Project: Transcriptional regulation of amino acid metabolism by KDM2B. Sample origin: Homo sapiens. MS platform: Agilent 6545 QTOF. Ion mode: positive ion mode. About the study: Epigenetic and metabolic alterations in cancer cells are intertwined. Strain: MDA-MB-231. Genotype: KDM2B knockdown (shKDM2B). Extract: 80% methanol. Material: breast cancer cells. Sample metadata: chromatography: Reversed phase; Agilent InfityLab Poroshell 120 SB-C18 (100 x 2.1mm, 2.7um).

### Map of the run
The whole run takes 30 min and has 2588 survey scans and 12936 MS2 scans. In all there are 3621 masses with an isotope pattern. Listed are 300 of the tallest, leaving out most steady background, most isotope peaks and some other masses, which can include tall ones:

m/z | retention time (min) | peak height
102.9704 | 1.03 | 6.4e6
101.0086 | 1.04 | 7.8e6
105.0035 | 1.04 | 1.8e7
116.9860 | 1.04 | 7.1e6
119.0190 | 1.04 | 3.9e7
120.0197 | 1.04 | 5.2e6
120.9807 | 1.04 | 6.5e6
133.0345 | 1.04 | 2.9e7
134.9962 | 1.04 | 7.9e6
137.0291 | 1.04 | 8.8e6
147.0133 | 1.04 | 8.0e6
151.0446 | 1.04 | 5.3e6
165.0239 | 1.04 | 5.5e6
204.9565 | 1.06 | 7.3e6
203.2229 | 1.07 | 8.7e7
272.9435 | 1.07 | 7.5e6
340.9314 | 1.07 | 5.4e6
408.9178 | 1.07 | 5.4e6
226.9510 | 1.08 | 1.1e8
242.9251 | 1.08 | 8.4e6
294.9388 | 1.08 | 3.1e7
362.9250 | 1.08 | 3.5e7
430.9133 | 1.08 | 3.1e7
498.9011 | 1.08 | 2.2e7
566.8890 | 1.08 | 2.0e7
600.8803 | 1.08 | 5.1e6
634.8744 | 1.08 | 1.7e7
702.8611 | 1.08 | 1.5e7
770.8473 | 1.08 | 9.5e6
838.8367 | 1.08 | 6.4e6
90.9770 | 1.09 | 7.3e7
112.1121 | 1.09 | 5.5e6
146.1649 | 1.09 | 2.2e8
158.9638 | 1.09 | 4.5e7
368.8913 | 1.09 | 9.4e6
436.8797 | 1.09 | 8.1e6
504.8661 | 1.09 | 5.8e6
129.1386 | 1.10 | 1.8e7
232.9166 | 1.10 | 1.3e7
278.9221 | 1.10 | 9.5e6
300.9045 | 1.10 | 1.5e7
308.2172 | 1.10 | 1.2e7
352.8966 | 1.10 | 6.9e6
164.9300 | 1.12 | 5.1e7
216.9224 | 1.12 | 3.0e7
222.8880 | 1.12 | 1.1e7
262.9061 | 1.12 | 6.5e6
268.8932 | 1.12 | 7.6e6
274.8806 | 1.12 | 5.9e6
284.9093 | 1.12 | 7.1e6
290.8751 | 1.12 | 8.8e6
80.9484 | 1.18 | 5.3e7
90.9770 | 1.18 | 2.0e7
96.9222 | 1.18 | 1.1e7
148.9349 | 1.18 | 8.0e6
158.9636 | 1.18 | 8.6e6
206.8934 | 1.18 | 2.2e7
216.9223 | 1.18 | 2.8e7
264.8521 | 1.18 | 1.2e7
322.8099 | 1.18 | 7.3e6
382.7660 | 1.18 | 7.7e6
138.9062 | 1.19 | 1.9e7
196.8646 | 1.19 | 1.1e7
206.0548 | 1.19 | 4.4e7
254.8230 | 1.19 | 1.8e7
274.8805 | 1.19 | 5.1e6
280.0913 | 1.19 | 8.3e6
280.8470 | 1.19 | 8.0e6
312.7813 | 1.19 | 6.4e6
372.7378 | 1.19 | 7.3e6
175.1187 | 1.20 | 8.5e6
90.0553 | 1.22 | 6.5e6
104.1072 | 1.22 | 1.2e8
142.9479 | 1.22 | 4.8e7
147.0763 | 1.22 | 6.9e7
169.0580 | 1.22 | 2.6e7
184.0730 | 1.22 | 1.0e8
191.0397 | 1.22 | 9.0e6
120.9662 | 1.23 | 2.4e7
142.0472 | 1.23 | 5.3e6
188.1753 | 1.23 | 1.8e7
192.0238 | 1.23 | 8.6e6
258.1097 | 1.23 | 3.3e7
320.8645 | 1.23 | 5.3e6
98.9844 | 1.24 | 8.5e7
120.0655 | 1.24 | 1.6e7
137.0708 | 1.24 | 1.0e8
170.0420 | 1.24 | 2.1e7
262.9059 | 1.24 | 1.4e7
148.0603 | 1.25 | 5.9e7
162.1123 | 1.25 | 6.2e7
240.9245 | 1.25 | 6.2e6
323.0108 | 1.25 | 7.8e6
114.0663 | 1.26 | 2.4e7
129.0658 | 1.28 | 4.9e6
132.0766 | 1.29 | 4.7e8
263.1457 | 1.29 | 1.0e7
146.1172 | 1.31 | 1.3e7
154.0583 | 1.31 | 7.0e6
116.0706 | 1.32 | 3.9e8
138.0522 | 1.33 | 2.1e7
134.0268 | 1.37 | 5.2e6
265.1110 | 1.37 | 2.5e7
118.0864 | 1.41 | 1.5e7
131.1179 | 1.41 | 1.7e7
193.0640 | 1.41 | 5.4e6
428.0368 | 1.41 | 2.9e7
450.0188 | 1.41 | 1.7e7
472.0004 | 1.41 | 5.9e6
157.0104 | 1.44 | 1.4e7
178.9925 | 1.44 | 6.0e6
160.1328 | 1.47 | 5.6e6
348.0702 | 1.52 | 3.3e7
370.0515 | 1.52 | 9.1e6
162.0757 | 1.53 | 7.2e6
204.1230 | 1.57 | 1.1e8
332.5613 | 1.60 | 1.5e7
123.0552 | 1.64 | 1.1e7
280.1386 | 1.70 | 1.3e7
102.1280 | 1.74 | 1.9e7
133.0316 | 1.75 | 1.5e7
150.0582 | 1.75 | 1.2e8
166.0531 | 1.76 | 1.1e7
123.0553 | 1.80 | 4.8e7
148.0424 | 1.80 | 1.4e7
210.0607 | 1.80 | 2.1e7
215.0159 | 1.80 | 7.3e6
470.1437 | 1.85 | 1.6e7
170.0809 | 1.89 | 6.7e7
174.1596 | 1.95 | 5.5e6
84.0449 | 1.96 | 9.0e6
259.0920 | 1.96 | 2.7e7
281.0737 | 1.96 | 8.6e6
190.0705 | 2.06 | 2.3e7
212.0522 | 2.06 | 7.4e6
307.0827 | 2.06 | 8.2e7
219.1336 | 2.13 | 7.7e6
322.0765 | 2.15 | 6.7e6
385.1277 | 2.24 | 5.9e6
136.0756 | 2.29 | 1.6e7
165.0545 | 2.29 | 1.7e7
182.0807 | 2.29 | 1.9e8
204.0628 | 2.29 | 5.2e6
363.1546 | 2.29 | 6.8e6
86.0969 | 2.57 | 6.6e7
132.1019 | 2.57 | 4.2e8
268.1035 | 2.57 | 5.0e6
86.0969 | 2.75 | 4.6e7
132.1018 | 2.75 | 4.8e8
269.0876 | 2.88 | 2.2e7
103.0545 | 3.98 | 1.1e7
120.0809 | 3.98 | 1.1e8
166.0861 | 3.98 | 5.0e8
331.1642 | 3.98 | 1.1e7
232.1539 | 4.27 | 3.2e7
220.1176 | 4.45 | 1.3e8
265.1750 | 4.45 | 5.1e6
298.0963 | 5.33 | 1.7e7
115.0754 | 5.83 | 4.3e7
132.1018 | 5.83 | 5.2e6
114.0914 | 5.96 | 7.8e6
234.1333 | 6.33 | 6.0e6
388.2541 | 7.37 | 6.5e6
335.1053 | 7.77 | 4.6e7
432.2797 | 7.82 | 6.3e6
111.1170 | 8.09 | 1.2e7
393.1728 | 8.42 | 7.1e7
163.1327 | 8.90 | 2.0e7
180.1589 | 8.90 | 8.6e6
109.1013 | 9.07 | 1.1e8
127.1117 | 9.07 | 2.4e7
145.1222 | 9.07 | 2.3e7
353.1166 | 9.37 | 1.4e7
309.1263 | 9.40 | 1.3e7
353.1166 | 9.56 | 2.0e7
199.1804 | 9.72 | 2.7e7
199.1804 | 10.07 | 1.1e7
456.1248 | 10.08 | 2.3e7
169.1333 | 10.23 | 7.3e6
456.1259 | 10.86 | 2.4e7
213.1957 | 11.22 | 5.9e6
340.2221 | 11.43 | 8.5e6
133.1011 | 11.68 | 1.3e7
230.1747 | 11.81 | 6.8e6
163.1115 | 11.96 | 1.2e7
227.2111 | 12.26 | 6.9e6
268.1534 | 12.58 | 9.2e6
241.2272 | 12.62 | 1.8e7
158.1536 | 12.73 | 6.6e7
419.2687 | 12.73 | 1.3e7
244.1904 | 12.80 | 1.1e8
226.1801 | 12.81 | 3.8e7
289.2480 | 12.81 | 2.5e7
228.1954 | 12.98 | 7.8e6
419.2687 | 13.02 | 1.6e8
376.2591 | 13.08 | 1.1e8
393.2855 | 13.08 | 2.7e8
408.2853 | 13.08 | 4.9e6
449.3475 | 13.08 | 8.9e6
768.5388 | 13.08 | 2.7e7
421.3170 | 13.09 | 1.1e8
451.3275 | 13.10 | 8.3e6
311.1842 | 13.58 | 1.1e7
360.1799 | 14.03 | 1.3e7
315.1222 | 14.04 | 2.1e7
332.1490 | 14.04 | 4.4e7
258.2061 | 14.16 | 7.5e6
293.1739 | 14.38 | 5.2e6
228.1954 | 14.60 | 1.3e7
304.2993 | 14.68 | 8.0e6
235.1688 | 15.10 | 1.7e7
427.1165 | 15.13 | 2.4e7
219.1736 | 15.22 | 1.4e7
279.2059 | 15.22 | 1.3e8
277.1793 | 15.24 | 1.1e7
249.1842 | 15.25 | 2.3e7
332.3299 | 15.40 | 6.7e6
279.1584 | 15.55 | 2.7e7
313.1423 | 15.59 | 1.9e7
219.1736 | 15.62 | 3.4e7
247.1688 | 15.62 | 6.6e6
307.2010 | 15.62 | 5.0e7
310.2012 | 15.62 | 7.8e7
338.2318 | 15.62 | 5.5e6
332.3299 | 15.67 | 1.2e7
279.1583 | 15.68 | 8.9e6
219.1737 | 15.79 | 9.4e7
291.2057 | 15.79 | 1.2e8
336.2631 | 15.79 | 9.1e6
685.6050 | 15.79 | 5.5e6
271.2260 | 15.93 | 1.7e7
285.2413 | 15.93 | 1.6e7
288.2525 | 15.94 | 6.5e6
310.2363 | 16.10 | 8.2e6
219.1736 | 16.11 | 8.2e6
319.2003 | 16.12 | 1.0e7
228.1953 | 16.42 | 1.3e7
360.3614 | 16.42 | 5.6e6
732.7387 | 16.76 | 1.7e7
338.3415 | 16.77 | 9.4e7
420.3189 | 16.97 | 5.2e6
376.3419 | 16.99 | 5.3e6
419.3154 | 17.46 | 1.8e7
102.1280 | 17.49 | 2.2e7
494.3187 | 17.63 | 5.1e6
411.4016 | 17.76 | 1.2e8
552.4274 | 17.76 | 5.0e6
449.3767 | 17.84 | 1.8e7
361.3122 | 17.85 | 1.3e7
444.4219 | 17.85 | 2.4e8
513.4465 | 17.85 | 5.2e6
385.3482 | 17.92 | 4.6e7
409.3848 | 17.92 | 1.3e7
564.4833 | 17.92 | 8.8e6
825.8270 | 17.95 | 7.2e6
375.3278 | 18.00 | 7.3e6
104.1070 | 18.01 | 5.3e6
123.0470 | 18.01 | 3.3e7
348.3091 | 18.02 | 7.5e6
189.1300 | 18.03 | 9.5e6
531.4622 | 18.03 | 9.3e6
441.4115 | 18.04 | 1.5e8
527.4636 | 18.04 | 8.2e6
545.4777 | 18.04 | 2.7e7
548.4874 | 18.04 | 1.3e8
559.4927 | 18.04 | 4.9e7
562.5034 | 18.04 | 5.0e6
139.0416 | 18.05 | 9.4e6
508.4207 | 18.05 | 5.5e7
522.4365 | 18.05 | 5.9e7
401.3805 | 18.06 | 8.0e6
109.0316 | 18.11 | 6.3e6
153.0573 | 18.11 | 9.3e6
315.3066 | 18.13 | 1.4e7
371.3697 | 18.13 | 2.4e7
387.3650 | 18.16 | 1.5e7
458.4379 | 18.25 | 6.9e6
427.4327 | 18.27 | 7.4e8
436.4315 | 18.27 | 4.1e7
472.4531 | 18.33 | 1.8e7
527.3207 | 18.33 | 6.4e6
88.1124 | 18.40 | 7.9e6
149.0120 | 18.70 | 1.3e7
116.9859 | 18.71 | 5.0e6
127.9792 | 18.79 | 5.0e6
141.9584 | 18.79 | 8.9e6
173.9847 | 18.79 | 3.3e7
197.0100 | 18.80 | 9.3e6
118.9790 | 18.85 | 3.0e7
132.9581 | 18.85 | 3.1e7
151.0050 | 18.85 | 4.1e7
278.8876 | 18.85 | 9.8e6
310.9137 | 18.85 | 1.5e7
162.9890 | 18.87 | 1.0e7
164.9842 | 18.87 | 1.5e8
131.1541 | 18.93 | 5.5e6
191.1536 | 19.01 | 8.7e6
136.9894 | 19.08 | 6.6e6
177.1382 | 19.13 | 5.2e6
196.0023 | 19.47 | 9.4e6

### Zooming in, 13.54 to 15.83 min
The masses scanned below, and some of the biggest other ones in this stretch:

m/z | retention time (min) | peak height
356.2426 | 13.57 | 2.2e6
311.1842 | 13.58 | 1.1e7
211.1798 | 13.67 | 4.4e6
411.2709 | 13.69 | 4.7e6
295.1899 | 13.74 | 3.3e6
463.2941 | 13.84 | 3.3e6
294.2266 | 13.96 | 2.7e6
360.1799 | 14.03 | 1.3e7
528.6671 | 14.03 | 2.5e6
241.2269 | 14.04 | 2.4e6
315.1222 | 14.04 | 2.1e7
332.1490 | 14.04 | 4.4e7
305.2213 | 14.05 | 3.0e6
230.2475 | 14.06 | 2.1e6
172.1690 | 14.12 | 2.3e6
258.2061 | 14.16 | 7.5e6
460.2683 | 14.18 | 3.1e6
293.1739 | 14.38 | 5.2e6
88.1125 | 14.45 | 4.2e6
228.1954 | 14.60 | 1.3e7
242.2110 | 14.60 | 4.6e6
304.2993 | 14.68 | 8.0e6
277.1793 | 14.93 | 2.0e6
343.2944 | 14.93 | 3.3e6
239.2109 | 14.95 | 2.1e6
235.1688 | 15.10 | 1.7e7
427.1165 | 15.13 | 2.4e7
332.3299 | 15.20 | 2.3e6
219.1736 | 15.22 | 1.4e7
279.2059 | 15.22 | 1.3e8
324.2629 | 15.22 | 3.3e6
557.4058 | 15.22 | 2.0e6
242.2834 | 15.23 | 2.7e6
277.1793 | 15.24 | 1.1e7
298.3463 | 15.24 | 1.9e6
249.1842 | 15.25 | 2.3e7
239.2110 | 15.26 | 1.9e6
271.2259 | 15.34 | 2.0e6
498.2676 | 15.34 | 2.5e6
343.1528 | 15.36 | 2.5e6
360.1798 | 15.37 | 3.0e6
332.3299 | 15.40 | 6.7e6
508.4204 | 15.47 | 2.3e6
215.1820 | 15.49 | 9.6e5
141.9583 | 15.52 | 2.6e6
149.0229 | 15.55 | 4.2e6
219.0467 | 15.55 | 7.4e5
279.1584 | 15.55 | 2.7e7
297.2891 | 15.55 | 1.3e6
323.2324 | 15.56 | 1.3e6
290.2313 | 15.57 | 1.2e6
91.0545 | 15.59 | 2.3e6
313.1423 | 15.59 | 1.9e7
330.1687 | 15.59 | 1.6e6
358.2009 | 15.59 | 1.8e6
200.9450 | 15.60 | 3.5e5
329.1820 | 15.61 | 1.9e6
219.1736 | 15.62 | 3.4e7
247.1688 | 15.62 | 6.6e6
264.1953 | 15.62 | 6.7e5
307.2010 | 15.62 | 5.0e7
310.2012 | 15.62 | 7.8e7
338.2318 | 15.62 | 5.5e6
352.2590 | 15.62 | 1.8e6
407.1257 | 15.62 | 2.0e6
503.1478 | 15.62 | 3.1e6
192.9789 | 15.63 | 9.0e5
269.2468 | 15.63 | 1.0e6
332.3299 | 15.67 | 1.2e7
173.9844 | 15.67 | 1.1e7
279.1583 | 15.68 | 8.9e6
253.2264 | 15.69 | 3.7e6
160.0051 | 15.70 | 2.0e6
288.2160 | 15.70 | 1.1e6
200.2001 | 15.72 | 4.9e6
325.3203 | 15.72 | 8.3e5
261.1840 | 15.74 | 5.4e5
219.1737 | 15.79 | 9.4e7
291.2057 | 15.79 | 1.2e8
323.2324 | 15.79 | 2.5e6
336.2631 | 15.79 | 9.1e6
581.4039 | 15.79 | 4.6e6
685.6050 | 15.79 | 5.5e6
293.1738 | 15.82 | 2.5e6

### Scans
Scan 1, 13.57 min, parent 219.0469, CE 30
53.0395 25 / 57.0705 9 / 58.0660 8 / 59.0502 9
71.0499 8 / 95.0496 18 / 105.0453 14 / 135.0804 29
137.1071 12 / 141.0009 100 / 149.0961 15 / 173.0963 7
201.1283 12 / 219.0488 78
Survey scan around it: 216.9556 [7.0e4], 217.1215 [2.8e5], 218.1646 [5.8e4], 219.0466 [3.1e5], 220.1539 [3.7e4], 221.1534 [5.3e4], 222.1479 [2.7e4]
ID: Likely Diphenylsulfone, O=S(=O)(c1ccccc1)c1ccccc1 (C12H10O2S, [M+H]+). Confidence 0.87. Likely class: Benzene and substituted derivatives.
Fragment ions: 53.0395 = C4H5+; 71.0499 = C4H7O+; 95.0496 = C6H7O+; 141.0009 = C6H5O2S+ (loss of C6H6); 219.0488 = precursor
Possible structures for C12H10O2S [M+H]+ (probability): Diphenylsulfone, O=S(=O)(c1ccccc1)c1ccccc1, p=0.87; something else, p=0.13

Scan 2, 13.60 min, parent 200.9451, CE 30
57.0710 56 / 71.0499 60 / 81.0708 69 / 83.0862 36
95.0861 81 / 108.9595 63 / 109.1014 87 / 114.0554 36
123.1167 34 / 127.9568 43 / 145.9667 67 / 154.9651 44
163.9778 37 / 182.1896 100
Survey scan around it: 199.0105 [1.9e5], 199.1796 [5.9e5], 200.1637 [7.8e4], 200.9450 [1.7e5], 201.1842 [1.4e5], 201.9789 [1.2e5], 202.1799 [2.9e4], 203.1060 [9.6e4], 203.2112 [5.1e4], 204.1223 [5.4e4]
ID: No confident formula. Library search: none. The spectrum may be mixed.

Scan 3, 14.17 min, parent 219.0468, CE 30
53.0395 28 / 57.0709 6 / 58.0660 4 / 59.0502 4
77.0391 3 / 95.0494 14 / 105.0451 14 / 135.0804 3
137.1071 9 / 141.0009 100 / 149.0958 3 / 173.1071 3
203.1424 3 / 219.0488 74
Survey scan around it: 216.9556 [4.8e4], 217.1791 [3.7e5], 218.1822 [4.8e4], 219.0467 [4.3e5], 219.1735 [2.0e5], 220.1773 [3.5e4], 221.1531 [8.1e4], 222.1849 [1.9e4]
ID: C12H10O2S, seen as [M+H]+; assigned to Diphenylsulfone, O=S(=O)(c1ccccc1)c1ccccc1. Confidence 0.91. Likely class: Benzene and substituted derivatives.
Fragment ions: 53.0395 = C4H5+; 95.0494 = C6H7O+; 141.0009 = C6H5O2S+ (loss of C6H6); 219.0488 = precursor
Possible structures for C12H10O2S [M+H]+ (probability): Diphenylsulfone, O=S(=O)(c1ccccc1)c1ccccc1, p=0.91; something else, p=0.09

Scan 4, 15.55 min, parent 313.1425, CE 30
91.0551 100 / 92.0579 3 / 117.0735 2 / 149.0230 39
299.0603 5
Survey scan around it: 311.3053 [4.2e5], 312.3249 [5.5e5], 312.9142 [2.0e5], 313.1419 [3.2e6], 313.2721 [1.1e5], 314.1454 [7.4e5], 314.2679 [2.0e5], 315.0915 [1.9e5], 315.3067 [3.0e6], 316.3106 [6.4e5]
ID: Likely Benzyl butyl phthalate, CCCCOC(=O)c1ccccc1C(=O)OCc1ccccc1 or a close isomer (C19H20O4, [M+H]+). Confidence 0.80. Likely class: Benzene and substituted derivatives.
Fragment ions: 91.0551 = C7H7+; 149.0230 = C8H5O3+

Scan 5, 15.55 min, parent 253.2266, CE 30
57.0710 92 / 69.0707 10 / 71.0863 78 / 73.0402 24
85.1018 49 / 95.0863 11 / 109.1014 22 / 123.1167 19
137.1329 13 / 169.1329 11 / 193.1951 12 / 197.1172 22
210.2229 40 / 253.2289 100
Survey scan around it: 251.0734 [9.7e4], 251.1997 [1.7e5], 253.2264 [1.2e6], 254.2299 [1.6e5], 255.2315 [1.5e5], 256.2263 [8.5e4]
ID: Ion formula probably C15H29N2O+. This spectrum alone may not be enough to confirm it. Confidence 0.74.
Fragment ions: 57.0710 = C4H9+; 69.0707 = C5H9+; 71.0863 = C5H11+; 73.0402 = C2H5N2O+; 85.1018 = C6H13+; 95.0863 = C7H11+; 109.1014 = C8H13+; 123.1167 = C9H15+; 137.1329 = C10H17+; 193.1951 = C14H25+ (loss of CH4N2O); 210.2229 = C14H28N+ (loss of HNCO); 253.2289 = precursor

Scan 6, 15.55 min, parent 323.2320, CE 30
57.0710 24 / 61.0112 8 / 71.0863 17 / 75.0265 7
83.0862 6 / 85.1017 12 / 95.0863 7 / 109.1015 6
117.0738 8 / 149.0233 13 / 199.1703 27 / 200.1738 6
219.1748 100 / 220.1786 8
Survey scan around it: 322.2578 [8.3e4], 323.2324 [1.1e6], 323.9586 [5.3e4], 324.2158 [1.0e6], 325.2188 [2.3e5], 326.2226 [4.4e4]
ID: Ion formula probably C18H31N2O3+. This ion alone may not settle the call. Confidence 0.66.
Fragment ions: 57.0710 = C4H9+; 71.0863 = C5H11+; 83.0862 = C6H11+; 85.1017 = C6H13+; 95.0863 = C7H11+; 109.1015 = C8H13+; 149.0233 = C8H5O3+; 199.1703 = C12H23O2+; 219.1748 = C15H23O+

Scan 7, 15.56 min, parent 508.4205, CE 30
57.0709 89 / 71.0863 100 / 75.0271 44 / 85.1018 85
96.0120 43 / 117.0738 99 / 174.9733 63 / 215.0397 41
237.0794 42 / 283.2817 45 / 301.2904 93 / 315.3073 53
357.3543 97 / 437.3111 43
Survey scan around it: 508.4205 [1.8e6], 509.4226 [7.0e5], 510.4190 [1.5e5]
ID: Fragments with one fitting formula: 85.1018 C6H13+, 71.0863 C5H11+. No confident formula. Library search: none.

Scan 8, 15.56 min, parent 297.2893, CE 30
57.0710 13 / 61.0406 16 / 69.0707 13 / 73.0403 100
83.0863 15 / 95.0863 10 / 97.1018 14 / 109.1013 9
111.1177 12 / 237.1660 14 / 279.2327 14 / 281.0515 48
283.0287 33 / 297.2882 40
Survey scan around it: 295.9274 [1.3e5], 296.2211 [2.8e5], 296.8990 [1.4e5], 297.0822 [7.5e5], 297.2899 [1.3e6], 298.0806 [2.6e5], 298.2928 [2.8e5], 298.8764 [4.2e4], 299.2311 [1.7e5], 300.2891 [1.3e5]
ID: Ion formula probably C18H37N2O+. Confidence 0.56.
Fragment ions: 57.0710 = C4H9+; 69.0707 = C5H9+; 73.0403 = C2H5N2O+; 83.0863 = C6H11+; 95.0863 = C7H11+; 97.1018 = C7H13+; 109.1013 = C8H13+; 111.1177 = C8H15+; 297.2882 = precursor
Possible structures for C18H36N2O [M+H]+ (probability): [(Z)-heptadec-8-enyl]urea, CCCCCCCCC=CCCCCCCCNC(N)=O, p=0.42; something else, p=0.58

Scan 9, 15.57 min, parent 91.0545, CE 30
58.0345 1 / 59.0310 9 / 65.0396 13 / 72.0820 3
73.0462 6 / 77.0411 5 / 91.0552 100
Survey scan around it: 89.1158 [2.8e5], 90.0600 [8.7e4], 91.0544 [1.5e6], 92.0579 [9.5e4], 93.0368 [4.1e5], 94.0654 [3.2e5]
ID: Appears at about the same time as scan 4, whose fragments include this mass, so it may be a piece formed before the scan. Going by this scan only: Ion formula probably C7H7+. Possibly formed in the source.

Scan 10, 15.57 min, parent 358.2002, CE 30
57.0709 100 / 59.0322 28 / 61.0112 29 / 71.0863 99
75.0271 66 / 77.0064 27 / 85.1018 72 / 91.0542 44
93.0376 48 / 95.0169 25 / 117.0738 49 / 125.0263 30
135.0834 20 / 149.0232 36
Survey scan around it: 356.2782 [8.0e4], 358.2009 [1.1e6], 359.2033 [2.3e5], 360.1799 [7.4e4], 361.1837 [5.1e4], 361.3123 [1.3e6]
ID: Ion formula probably C21H28NO4+. Confidence 0.78.
Fragment ions: 57.0709 = C4H9+; 71.0863 = C5H11+; 85.1018 = C6H13+; 91.0542 = C7H7+; 149.0232 = C8H5O3+

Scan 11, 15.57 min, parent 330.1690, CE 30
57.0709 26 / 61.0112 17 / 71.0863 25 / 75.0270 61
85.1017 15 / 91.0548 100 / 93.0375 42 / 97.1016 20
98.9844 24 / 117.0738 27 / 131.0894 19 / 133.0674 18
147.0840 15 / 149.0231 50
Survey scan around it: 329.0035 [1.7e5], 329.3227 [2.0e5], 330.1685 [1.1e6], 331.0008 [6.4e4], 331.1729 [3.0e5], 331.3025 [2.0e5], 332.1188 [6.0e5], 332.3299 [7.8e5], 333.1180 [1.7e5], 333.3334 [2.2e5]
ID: Comes out with scan 4, and the two masses fit one molecule, C19H20O4, as [M+H]+ there and [M+NH4]+ here. [M+NH4]+ of C19H20O4; a weak lead is Benzyl butyl phthalate, CCCCOC(=O)c1ccccc1C(=O)OCc1ccccc1 or something close to it. Much of the strong signal is not assigned to this ion.

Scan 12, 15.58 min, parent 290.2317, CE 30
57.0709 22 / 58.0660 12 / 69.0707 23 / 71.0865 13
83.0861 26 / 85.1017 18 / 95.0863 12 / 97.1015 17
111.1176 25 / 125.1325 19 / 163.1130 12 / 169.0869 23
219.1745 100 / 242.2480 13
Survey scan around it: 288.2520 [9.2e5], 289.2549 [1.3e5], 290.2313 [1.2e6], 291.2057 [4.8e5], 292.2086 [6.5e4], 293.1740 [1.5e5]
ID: Likely formula C15H28O4 ([M+NH4]+, ion C15H32NO4+). Confidence 0.71.
Fragment ions: 57.0709 = C4H9+; 69.0707 = C5H9+; 71.0865 = C5H11+; 83.0861 = C6H11+; 85.1017 = C6H13+; 95.0863 = C7H11+; 97.1015 = C7H13+; 111.1176 = C8H15+; 125.1325 = C9H17+; 219.1745 = C15H23O+

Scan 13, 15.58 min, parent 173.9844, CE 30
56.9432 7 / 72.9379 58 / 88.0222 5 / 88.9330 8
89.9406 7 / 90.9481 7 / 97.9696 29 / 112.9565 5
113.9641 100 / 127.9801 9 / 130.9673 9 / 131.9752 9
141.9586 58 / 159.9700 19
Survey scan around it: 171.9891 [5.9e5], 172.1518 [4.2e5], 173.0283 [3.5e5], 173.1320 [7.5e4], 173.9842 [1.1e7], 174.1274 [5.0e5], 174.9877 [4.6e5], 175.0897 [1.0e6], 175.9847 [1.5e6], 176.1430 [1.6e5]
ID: Reads as inorganic or metal-containing ion. Confidence 0.80.

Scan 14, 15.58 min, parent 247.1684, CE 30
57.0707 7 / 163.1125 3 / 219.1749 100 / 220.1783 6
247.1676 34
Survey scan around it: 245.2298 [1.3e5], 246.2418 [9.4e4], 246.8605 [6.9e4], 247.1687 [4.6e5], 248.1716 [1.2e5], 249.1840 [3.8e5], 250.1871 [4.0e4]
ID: Ion formula C16H23O2+; adduct and structure open. Confidence 0.99.
Fragment ions: 57.0707 = C4H9+; 219.1749 = C15H23O+ (loss of CO); 247.1676 = precursor
Possible structures for C16H22O2 [M+H]+ (probability): CC(C)(C)c1cc(C=O)c(C(C)(C)C)cc1C=O (in silico), p=0.11; something else, p=0.89

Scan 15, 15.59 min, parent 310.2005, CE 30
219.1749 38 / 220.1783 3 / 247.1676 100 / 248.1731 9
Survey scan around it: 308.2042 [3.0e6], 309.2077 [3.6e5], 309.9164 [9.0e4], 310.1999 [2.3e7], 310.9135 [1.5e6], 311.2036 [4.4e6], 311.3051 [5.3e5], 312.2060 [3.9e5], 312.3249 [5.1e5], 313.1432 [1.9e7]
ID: Ion formula probably C17H28NO4+. This ion alone may not settle the call.

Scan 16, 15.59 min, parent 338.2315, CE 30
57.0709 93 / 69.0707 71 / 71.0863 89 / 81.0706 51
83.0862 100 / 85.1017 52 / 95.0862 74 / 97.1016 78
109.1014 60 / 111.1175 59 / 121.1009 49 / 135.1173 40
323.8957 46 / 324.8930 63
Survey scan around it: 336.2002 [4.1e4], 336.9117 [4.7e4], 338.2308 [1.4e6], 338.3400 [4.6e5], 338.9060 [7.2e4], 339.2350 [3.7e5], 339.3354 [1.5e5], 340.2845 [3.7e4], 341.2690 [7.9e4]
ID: Ion formula C19H32NO4+; adduct and structure open. Confidence 0.99.
Fragment ions: 57.0709 = C4H9+; 69.0707 = C5H9+; 71.0863 = C5H11+; 81.0706 = C6H9+; 83.0862 = C6H11+; 85.1017 = C6H13+; 95.0862 = C7H11+; 97.1016 = C7H13+; 109.1014 = C8H13+; 111.1175 = C8H15+; 121.1009 = C9H13+; 135.1173 = C10H15+

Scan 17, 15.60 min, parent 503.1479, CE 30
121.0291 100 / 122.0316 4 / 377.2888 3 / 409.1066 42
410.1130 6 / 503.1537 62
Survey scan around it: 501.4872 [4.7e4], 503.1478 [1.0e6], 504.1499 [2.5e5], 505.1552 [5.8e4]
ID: No confident formula. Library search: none.

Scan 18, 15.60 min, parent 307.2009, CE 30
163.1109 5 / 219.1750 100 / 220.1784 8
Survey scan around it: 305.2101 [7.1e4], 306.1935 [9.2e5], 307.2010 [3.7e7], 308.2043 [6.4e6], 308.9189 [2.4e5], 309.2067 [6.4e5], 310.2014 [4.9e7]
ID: Likely formula C17H26N2O3 ([M+H]+, ion C17H27N2O3+). This ion alone may not settle the call. Confidence 0.73.
Fragment ions: 219.1750 = C15H23O+ (loss of C2H4N2O2)

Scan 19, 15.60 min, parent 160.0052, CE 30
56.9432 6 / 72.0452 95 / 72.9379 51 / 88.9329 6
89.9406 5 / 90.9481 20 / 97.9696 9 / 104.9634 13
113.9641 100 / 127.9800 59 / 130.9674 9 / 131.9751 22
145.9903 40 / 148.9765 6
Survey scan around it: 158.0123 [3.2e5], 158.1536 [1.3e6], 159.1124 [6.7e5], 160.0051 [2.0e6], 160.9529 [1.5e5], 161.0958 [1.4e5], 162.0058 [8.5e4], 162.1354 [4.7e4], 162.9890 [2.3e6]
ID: Reads as inorganic or metal-containing ion. Confidence 0.80.

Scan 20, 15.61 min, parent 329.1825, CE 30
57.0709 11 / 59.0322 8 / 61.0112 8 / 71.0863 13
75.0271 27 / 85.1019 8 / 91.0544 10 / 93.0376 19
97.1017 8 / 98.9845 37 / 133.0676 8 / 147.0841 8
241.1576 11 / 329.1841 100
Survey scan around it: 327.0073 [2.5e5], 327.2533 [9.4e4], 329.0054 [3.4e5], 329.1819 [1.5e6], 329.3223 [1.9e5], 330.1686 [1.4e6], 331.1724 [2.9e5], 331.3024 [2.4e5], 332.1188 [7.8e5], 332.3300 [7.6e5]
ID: Elutes with scan 18, and the two masses fit one molecule, C17H26N2O3, as [M+H]+ there and [M+Na]+ here. So this ion is probably C17H26N2NaO3+.
Fragment ions: 57.0709 = C4H9+; 71.0863 = C5H11+; 85.1019 = C6H13+; 91.0544 = C7H7+; 97.1017 = C7H13+; 241.1576 = C15H22NaO+ (loss of C2H4N2O2); 329.1841 = precursor

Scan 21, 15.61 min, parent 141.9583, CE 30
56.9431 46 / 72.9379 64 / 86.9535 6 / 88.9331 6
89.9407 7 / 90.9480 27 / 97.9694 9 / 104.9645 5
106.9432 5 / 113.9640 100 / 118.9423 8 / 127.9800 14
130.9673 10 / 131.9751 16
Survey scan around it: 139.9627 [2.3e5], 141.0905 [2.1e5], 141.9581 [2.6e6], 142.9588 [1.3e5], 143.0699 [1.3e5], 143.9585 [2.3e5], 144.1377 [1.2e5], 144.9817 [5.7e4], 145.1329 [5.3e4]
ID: Reads as inorganic or metal-containing ion. Confidence 0.80.

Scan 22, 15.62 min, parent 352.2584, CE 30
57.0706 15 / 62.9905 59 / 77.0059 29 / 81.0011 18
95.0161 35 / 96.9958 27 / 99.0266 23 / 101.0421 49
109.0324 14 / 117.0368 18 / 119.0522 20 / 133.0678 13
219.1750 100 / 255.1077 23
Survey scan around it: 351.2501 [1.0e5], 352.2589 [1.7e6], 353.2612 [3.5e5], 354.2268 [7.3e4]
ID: Fragments with one fitting formula: 57.0706 C4H9+. No confident formula. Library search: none.

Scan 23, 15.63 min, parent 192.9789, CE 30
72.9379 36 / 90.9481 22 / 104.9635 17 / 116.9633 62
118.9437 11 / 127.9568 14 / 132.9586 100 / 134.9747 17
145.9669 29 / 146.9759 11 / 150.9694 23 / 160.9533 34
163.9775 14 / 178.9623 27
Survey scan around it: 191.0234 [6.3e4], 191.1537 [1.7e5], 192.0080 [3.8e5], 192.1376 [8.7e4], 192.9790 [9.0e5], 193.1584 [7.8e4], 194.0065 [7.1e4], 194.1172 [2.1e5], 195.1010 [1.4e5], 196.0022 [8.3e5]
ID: Reads as inorganic or metal-containing ion. Confidence 0.80.

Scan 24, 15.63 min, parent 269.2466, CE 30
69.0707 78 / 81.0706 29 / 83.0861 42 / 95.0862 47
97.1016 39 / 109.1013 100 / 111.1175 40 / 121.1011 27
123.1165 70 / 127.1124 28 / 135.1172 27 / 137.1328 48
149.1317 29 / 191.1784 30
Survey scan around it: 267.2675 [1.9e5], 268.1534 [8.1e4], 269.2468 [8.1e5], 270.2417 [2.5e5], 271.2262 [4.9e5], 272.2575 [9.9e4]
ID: Likely formula C17H32O2 ([M+H]+, ion C17H33O2+). Confidence 0.85.
Fragment ions: 69.0707 = C5H9+; 81.0706 = C6H9+; 83.0861 = C6H11+; 95.0862 = C7H11+; 97.1016 = C7H13+; 109.1013 = C8H13+; 111.1175 = C8H15+; 121.1011 = C9H13+; 123.1165 = C9H15+; 127.1124 = C8H15O+; 135.1172 = C10H15+; 137.1328 = C10H17+
Possible structures for C17H32O2 [M+H]+ (probability): CC(O)CC1C(C)(O)CCC2C(C)(C)CCCC21C, p=0.16; something else, p=0.84

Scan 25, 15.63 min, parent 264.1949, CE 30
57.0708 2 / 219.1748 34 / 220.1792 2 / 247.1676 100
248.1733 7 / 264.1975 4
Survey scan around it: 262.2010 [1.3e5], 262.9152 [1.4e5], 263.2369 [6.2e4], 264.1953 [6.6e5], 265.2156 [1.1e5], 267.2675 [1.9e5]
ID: Ion formula probably C16H26NO2+.

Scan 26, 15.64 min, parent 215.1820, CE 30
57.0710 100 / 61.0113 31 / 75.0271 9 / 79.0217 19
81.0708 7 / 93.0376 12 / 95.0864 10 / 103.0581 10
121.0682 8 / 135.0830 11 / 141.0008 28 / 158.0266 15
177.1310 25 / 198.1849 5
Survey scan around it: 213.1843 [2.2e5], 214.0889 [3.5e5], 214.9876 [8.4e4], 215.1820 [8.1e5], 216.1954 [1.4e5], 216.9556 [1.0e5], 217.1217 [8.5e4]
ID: Fragments with one fitting formula: 95.0864 C7H11+, 81.0708 C6H9+. No confident formula. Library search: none.

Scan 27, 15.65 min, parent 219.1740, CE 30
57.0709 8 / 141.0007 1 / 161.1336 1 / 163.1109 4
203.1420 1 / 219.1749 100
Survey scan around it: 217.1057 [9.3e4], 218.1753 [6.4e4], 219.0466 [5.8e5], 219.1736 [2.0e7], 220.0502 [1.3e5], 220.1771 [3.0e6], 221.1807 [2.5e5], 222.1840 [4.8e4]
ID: Likely formula C15H22O ([M+H]+, ion C15H23O+). A better scan would help confirm this. Confidence 0.88.
Fragment ions: 57.0709 = C4H9+; 161.1336 = C12H17+ (loss of C3H6O); 219.1749 = precursor
Possible structures (probability): 3,5-Di-tert-butylbenzaldehyde, CC(C)(C)c1cc(C=O)cc(C(C)(C)C)c1 as [M+H]+, p=0.31; 3,5-Di-tert-butyl-4-hydroxybenzyl alcohol, CC(C)(C)c1cc(CO)cc(C(C)(C)C)c1O as [M+H-H2O]+, p=0.07; something else, p=0.62

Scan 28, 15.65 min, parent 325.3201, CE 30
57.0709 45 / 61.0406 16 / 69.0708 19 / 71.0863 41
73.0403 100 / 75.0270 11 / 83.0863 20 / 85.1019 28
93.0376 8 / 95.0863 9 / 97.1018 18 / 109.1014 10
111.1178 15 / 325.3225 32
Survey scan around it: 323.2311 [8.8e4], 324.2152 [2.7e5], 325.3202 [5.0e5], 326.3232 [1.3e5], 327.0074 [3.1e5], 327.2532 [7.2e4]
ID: Ion formula probably C20H41N2O+. This ion alone may not settle the call. Confidence 0.58.
Fragment ions: 57.0709 = C4H9+; 69.0708 = C5H9+; 71.0863 = C5H11+; 73.0403 = C2H5N2O+; 83.0863 = C6H11+; 85.1019 = C6H13+; 95.0863 = C7H11+; 97.1018 = C7H13+; 109.1014 = C8H13+; 111.1178 = C8H15+; 325.3225 = precursor

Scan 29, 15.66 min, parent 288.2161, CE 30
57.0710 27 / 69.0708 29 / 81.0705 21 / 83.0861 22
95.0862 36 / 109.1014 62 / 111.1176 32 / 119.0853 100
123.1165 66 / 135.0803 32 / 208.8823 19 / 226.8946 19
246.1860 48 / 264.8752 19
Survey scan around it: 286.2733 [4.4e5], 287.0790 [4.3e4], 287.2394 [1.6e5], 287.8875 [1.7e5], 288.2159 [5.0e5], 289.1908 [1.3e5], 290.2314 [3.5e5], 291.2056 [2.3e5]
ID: Likely formula C15H26O4 ([M+NH4]+, ion C15H30NO4+). Confidence 0.73.
Fragment ions: 57.0710 = C4H9+; 69.0708 = C5H9+; 81.0705 = C6H9+; 83.0861 = C6H11+; 95.0862 = C7H11+; 109.1014 = C8H13+; 111.1176 = C8H15+; 119.0853 = C9H11+; 123.1165 = C9H15+; 135.0803 = C9H11O+

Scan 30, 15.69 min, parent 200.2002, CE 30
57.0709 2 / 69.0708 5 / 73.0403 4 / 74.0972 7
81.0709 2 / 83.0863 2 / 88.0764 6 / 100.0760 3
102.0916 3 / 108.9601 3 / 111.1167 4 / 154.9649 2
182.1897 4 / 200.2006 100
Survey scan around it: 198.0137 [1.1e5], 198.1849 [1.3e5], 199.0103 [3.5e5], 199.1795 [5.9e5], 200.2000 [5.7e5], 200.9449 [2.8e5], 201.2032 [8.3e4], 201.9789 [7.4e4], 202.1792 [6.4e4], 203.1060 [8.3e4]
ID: Ion formula C12H26NO+; adduct and structure open. Confidence 0.93.
Fragment ions: 57.0709 = C4H9+; 69.0708 = C5H9+; 74.0972 = C4H12N+; 81.0709 = C6H9+; 83.0863 = C6H11+; 88.0764 = C4H10NO+; 100.0760 = C5H10NO+; 102.0916 = C5H12NO+ (loss of C7H14); 111.1167 = C8H15+ (loss of C4H11NO); 200.2006 = precursor

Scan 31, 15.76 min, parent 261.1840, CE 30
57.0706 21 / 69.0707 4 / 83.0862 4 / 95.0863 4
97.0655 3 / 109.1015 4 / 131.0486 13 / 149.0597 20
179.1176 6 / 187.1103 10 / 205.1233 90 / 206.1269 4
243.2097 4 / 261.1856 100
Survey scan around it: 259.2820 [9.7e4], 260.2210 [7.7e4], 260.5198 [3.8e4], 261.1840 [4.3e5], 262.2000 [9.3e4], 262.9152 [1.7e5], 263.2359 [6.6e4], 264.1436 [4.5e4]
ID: Likely formula C17H24O2 ([M+H]+, ion C17H25O2+). Confidence 0.98.
Fragment ions: 57.0706 = C4H9+; 69.0707 = C5H9+; 83.0862 = C6H11+; 95.0863 = C7H11+; 109.1015 = C8H13+; 131.0486 = C9H7O+; 149.0597 = C9H9O2+; 205.1233 = C13H17O2+ (loss of C4H8); 261.1856 = precursor

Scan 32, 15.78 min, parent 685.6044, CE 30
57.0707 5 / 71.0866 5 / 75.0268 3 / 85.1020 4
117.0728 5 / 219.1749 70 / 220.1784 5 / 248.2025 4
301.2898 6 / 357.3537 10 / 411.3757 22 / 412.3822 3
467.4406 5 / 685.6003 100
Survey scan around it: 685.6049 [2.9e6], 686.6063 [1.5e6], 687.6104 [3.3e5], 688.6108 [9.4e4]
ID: Fragments with one fitting formula: 85.1020 C6H13+, 57.0707 C4H9+. No confident formula. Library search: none.

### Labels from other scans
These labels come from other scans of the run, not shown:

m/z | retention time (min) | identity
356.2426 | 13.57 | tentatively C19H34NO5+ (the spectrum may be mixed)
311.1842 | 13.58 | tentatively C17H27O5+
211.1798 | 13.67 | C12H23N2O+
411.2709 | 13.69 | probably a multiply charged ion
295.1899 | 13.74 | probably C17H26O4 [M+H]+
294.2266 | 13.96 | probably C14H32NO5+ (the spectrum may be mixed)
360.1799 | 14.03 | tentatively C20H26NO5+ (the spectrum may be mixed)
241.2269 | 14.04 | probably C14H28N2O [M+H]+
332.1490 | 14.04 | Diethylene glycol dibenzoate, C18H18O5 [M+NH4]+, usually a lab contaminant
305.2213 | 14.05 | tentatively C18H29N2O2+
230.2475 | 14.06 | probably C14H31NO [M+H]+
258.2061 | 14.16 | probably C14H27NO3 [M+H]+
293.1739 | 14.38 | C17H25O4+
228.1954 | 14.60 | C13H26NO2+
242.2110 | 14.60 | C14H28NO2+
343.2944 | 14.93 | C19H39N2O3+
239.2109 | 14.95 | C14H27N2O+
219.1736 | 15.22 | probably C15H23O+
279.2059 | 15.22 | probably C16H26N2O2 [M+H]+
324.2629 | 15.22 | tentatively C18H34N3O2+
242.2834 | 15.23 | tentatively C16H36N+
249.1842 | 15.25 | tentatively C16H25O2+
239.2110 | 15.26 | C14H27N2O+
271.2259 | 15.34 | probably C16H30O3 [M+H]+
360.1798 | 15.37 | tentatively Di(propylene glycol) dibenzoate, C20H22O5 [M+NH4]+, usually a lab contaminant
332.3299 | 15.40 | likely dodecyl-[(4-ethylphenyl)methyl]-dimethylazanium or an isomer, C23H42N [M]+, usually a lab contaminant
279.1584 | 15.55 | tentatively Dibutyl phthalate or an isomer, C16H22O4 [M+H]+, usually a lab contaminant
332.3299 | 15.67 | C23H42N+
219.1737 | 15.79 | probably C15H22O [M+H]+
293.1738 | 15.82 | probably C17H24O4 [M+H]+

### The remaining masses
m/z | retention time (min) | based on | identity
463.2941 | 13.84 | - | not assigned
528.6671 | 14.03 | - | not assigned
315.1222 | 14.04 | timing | probably [M+H]+ of the molecule that gives 332.1490 (Diethylene glycol dibenzoate), usually a lab contaminant
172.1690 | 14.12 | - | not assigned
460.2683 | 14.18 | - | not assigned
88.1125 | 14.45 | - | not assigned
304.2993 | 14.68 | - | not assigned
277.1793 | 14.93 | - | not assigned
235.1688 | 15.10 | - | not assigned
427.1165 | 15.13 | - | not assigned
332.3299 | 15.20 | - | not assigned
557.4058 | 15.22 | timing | probably [2M+H]+ of the molecule that gives 279.2059 (C16H26N2O2)
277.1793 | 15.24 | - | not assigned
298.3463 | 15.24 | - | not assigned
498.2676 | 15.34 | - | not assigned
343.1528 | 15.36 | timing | probably [M+H]+ of the molecule that gives 360.1798 (tentatively Di(propylene glycol) dibenzoate), usually a lab contaminant
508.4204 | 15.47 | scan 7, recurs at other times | not assigned (perhaps background, or a peak's tail)
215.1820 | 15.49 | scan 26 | not assigned
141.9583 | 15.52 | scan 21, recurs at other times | probably an inorganic or metal-containing ion (perhaps background, or a peak's tail)
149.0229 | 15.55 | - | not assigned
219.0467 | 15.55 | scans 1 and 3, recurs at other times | likely Diphenylsulfone, C12H10O2S [M+H]+, usually a lab contaminant (perhaps background, or a peak's tail)
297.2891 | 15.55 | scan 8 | tentatively C18H37N2O+
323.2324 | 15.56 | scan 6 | tentatively C18H31N2O3+
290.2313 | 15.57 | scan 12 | probably C15H28O4 [M+NH4]+
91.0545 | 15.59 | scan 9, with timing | C7H7+, probably an in-source fragment of the molecule that gives 313.1423 (likely Benzyl butyl phthalate or an isomer), usually a lab contaminant
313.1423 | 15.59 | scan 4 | likely Benzyl butyl phthalate or an isomer, C19H20O4 [M+H]+, usually a lab contaminant
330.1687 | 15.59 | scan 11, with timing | probably [M+NH4]+ of the molecule that gives 313.1423 (likely Benzyl butyl phthalate or an isomer), usually a lab contaminant
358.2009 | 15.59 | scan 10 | tentatively C21H28NO4+
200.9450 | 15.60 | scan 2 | not assigned
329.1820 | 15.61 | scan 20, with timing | probably [M+Na]+ of the molecule that gives 307.2010 (C17H26N2O3)
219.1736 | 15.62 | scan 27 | probably C15H22O [M+H]+
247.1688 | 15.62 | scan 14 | C16H23O2+
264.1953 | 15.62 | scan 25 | tentatively C16H26NO2+
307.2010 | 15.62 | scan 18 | probably C17H26N2O3 [M+H]+
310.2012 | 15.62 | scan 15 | tentatively C17H28NO4+
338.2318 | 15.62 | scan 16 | C19H32NO4+
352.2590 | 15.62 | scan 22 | not assigned
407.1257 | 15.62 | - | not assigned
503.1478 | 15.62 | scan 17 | not assigned
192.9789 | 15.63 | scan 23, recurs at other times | probably an inorganic or metal-containing ion (perhaps background, or a peak's tail)
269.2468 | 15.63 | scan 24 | probably C17H32O2 [M+H]+
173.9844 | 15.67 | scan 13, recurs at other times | probably an inorganic or metal-containing ion (perhaps background, or a peak's tail)
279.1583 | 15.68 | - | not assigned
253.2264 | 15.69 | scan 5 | tentatively C15H29N2O+
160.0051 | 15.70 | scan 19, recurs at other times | probably an inorganic or metal-containing ion (perhaps background, or a peak's tail)
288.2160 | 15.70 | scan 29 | probably C15H26O4 [M+NH4]+
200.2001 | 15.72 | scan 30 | C12H26NO+
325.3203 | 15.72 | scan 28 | tentatively C20H41N2O+
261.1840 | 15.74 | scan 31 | probably C17H24O2 [M+H]+
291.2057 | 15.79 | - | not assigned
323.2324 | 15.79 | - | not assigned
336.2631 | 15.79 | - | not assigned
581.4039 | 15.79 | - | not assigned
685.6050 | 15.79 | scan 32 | not assigned

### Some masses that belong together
- At 14.04 min, 2 masses probably come from one molecule, Diethylene glycol dibenzoate (C18H18O5), usually a lab contaminant: 332.1490 [M+NH4]+ and 315.1222 [M+H]+.
- At 15.22 min, 2 masses probably come from one molecule, C16H26N2O2: 279.2059 [M+H]+ and 557.4058 [2M+H]+.
- At 15.37 min, 2 masses probably come from one molecule, tentatively Di(propylene glycol) dibenzoate (C20H22O5), usually a lab contaminant: 360.1798 [M+NH4]+ and 343.1528 [M+H]+.
- At 15.59 min, 3 masses probably come from one molecule, likely Benzyl butyl phthalate or an isomer (C19H20O4), usually a lab contaminant: 313.1423 [M+H]+, 330.1687 [M+NH4]+ and 91.0545 fragment.
- At 15.62 min, 2 masses probably come from one molecule, C17H26N2O3: 307.2010 [M+H]+ and 329.1820 [M+Na]+.